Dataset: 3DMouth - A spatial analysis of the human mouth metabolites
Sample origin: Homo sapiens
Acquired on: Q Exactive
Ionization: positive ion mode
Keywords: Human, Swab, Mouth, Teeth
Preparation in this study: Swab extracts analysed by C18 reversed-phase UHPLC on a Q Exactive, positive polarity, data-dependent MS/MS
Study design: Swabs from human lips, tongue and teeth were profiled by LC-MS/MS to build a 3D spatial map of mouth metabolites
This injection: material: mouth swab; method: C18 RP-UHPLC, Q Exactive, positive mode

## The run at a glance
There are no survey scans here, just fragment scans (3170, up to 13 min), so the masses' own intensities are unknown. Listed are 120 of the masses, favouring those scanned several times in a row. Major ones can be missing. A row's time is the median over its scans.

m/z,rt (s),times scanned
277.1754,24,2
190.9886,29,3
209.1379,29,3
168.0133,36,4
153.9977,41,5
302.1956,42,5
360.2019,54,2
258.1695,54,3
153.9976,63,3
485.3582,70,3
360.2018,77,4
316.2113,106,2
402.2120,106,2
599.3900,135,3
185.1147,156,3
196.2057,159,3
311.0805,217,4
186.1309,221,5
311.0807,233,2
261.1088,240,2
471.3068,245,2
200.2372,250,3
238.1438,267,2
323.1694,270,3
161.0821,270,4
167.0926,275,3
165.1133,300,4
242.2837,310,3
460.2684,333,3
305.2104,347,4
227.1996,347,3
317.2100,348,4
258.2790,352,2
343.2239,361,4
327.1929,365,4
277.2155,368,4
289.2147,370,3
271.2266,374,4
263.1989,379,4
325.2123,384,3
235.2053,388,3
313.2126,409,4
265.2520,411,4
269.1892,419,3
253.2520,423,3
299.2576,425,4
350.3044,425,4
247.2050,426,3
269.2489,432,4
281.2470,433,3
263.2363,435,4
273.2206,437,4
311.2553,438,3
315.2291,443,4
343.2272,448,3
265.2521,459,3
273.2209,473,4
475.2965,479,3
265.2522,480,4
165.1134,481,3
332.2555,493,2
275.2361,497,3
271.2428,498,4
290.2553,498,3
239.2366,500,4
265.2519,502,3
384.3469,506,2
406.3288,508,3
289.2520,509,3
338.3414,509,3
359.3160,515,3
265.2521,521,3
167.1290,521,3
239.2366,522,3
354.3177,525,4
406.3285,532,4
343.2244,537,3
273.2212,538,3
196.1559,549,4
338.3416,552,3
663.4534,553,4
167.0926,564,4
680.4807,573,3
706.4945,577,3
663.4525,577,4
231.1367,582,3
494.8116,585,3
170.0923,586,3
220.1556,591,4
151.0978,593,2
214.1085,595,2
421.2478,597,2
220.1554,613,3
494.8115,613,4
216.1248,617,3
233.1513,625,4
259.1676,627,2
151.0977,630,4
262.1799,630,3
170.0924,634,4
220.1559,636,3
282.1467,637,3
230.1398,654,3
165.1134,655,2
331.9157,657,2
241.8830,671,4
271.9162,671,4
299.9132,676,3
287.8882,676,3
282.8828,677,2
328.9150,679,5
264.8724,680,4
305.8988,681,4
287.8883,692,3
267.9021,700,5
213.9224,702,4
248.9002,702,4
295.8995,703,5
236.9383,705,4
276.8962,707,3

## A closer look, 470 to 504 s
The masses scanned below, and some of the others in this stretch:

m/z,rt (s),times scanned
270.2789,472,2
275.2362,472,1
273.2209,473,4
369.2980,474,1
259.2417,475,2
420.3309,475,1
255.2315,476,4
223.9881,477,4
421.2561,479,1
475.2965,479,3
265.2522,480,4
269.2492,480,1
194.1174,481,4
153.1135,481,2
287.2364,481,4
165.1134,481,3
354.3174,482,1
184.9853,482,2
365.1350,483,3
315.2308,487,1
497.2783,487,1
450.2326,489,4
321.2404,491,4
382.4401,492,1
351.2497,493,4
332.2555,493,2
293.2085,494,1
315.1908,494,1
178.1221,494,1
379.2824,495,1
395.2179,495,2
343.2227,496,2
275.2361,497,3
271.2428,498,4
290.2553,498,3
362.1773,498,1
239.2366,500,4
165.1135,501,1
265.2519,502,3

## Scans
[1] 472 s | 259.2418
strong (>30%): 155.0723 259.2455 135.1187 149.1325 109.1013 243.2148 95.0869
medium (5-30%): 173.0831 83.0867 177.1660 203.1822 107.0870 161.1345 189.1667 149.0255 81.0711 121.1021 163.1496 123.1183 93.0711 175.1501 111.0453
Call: Composition C19H31+; not identified further. This scan alone may not settle the call.

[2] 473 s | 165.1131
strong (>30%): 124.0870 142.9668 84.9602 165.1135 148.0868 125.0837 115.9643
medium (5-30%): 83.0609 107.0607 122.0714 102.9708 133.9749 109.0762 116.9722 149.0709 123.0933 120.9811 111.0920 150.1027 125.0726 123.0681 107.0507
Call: Ion formula probably C8H13N4+. Much of the strong signal is not assigned to this ion.

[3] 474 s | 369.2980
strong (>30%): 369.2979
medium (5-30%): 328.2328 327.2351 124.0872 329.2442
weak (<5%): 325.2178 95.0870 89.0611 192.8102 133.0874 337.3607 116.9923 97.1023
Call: By mass alone: 124.0872 C6H10N3+, 97.1023 C7H13+.

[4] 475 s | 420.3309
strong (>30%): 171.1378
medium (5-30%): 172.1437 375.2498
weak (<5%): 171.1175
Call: Ion formula probably C22H46NO6+.
Peak formulas, by exact mass: m/z 171.1378 C10H19O2+

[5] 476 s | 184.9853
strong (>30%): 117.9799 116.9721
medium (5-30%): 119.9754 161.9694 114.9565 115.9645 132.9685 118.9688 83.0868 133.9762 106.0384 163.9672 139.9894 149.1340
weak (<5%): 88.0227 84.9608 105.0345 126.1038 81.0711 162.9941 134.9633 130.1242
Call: Reads as inorganic or metal-containing ion.

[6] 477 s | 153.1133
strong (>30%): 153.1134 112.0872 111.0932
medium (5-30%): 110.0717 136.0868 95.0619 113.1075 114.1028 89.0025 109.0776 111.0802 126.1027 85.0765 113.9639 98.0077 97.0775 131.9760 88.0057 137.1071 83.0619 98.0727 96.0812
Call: Composition C7H13N4+; not identified further. This scan alone may not settle the call.
Peak formulas, by exact mass: m/z 153.1134 precursor | m/z 136.0868 C7H10N3+ loss of NH3 | m/z 126.1027 C6H12N3+ loss of HCN | m/z 114.1028 C5H12N3+ loss of C2HN | m/z 113.1075 C6H13N2+ loss of CN2 | m/z 112.0872 C5H10N3+ loss of C2H3N | m/z 110.0717 C5H8N3+ loss of C2H5N | m/z 96.0812 C6H10N+ loss of CH3N3 | m/z 85.0765 C4H9N2+ loss of C3H4N2

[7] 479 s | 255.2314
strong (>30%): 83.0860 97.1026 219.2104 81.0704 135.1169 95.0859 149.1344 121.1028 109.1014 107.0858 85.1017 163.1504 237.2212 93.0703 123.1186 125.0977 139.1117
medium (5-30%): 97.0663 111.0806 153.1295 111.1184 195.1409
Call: Composition C16H31O2+; not identified further.

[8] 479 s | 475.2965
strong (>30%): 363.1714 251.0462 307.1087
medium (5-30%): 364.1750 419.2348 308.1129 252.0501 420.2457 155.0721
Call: Composition C28H44O4P+; not identified further. This scan alone may not settle the call.

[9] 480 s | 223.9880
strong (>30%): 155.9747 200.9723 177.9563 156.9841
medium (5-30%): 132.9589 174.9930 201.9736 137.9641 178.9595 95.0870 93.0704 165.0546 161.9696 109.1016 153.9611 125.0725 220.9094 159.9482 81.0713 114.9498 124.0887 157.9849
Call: Reads as inorganic or metal-containing ion.

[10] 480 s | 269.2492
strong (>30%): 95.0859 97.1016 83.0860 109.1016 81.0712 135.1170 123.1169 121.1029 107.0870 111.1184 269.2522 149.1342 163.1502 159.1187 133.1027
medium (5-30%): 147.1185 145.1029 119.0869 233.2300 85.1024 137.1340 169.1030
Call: Mass differences fit 2 H2O to 233.2300. By mass alone: 123.1169 C9H15+, 109.1016 C8H13+, 97.1016 C7H13+, 95.0859 C7H11+, 83.0860 C6H11+.

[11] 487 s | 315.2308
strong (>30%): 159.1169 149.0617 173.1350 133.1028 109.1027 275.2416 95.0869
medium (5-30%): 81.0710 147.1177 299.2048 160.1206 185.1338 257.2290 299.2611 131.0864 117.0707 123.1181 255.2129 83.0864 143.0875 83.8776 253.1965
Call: By mass alone: 159.1169 C12H15+, 147.1177 C11H15+, 131.0864 C10H11+, 117.0707 C9H9+, 83.0864 C6H11+.

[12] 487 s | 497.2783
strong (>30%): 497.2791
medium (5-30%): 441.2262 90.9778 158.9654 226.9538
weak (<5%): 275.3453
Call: Composition C28H43NaO4P+; not identified further. Another ion of the same compound would help confirm this.

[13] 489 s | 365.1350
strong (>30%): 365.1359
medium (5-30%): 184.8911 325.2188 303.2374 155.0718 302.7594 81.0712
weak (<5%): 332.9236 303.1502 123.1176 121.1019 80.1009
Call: By mass alone: 123.1176 C9H15+, 121.1019 C9H13+.

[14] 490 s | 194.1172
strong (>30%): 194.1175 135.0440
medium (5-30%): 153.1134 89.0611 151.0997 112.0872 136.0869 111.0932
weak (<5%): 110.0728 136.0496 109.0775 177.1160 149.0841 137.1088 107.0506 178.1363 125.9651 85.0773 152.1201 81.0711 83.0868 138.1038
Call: Likely formula C11H15NO2 ([M+H]+, ion C11H16NO2+).
Peak formulas, by exact mass: m/z 194.1175 precursor | m/z 151.0997 C9H13NO+• | m/z 135.0440 C8H7O2+ loss of C3H9N | m/z 83.0868 C6H11+ | m/z 81.0711 C6H9+

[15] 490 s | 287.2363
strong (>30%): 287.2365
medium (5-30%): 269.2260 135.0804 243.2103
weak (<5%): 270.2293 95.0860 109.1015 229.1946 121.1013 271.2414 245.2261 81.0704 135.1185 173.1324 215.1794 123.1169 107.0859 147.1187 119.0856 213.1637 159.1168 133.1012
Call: Composition C20H31O+; not identified further.
Peak formulas, by exact mass: m/z 287.2365 precursor | m/z 245.2261 C18H29+ loss of C2H2O | m/z 215.1794 C16H23+ loss of C4H8O | m/z 213.1637 C16H21+ loss of C4H10O | m/z 173.1324 C13H17+ | m/z 159.1168 C12H15+ | m/z 135.0804 C9H11O+ | m/z 133.1012 C10H13+ | m/z 123.1169 C9H15+ | m/z 121.1013 C9H13+ | m/z 119.0856 C9H11+ | m/z 109.1015 C8H13+ | m/z 107.0859 C8H11+ | m/z 95.0860 C7H11+ | m/z 81.0704 C6H9+

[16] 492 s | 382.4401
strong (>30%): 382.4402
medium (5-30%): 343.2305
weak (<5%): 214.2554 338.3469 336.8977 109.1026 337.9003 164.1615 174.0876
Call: Ion formula probably C26H56N+.

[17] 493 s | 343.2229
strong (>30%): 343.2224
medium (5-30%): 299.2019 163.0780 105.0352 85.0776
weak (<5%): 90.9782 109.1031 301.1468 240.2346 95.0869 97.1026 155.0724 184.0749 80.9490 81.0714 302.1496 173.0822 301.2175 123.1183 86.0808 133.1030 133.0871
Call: By mass alone: 133.0871 C6H13O3+.

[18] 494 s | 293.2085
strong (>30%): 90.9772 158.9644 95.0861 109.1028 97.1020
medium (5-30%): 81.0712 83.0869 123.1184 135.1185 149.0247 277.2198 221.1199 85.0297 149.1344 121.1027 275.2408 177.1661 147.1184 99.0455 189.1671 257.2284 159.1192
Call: By mass alone: 97.1020 C7H13+, 95.0861 C7H11+.

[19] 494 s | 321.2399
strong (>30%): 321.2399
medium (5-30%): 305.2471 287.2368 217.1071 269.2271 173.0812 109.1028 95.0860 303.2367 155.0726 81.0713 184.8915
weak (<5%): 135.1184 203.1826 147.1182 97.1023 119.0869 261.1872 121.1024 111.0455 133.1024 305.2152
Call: Ion formula probably C18H34NaO3+. This scan alone may not settle the call.

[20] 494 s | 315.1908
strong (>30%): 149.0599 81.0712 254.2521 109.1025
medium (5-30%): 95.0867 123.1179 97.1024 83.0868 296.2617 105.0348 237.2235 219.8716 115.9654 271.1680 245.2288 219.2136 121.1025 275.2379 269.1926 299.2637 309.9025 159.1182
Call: By mass alone: 123.1179 C9H15+.

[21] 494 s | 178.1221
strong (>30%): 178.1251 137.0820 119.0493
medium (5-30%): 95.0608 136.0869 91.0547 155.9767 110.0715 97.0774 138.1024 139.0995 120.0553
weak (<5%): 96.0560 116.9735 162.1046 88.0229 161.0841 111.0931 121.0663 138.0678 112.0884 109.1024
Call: Mass differences fit C3H9N to 119.0493. By mass alone: 138.1024 C7H12N3+, 136.0869 C7H10N3+, 110.0715 C5H8N3+, 91.0547 C7H7+. Possible markers: 91.0547 (benzyl or tropylium).

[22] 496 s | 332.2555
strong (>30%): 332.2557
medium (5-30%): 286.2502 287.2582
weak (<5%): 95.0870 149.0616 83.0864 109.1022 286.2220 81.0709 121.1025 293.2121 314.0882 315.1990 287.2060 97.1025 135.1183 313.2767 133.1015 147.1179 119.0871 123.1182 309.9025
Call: Ion formula probably C19H35NNaO2+. Another ion of the same compound would help confirm this.

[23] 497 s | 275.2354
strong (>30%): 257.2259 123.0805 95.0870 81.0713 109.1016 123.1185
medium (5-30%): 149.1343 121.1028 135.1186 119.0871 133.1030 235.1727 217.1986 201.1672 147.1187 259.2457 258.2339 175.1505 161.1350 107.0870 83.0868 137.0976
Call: Mass differences fit H2O to 257.2259. By mass alone: 109.1016 C8H13+.

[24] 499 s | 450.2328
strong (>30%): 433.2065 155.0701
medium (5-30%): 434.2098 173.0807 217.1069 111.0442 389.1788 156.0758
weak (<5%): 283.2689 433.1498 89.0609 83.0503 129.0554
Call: [M+NH4]+ of C20H32O10, probably 1,4,7,14,17,20-hexaoxacyclohexacosane-8,13,21,26-tetrone, O=C1CCCCC(=O)OCCOCCOC(=O)CCCCC(=O)OCCOCCO1. Class: Carboxylic acids and derivatives.
Peak formulas, by exact mass: m/z 433.2065 C20H33O10+ loss of NH3 | m/z 217.1069 C10H17O5+ | m/z 173.0807 C8H13O4+ | m/z 155.0701 C8H11O3+ | m/z 111.0442 C6H7O2+
Candidates for C20H32O10 [M+NH4]+, with the chance of each: 74% 1,4,7,14,17,20-hexaoxacyclohexacosane-8,13,21,26-tetrone, O=C1CCCCC(=O)OCCOCCOC(=O)CCCCC(=O)OCCOCCO1 | 26% other

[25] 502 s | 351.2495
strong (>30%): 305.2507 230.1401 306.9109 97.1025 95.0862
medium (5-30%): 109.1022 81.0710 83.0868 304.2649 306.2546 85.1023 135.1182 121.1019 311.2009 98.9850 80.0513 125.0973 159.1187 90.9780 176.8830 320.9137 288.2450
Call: By mass alone: 125.0973 C8H13O+, 121.1019 C9H13+, 109.1022 C8H13+, 95.0862 C7H11+.

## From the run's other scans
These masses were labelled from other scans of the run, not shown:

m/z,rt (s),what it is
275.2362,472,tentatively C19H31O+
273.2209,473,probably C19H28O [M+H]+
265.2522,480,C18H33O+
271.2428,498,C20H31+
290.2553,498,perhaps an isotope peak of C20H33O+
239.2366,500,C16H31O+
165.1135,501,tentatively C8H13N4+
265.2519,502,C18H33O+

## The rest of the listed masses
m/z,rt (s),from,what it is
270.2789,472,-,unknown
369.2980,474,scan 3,unknown
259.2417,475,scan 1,probably C19H31+
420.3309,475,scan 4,tentatively C22H46NO6+
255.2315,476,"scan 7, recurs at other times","probably C16H31O2+ (perhaps background, or a peak's tail)"
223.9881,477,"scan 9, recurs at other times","probably an inorganic or metal-containing ion (perhaps background, or a peak's tail)"
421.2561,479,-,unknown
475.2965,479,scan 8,probably C28H44O4P+
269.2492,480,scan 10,unknown
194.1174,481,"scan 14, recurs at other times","probably C11H15NO2 [M+H]+ (perhaps background, or a peak's tail)"
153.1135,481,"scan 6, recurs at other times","probably C7H13N4+ (perhaps background, or a peak's tail)"
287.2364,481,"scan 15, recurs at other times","C20H31O+ (perhaps background, or a peak's tail)"
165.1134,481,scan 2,tentatively C8H13N4+ (the spectrum may be mixed)
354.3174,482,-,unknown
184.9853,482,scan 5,probably an inorganic or metal-containing ion
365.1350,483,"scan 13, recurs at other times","unknown (perhaps background, or a peak's tail)"
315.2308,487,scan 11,unknown
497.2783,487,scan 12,probably C28H43NaO4P+
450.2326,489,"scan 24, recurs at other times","likely 1,4,7,14,17,20-hexaoxacyclohexacosane-8,13,21,26-tetrone, C20H32O10 [M+NH4]+, usually a lab contaminant (perhaps background, or a peak's tail)"
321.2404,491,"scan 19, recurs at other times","tentatively C18H34NaO3+ (perhaps background, or a peak's tail)"
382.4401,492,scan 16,tentatively C26H56N+
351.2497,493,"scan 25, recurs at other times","unknown (perhaps background, or a peak's tail)"
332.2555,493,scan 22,tentatively C19H35NNaO2+
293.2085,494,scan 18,unknown
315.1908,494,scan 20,unknown
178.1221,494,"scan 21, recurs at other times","unknown (perhaps background, or a peak's tail)"
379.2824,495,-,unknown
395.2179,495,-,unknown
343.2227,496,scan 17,unknown
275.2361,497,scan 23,unknown
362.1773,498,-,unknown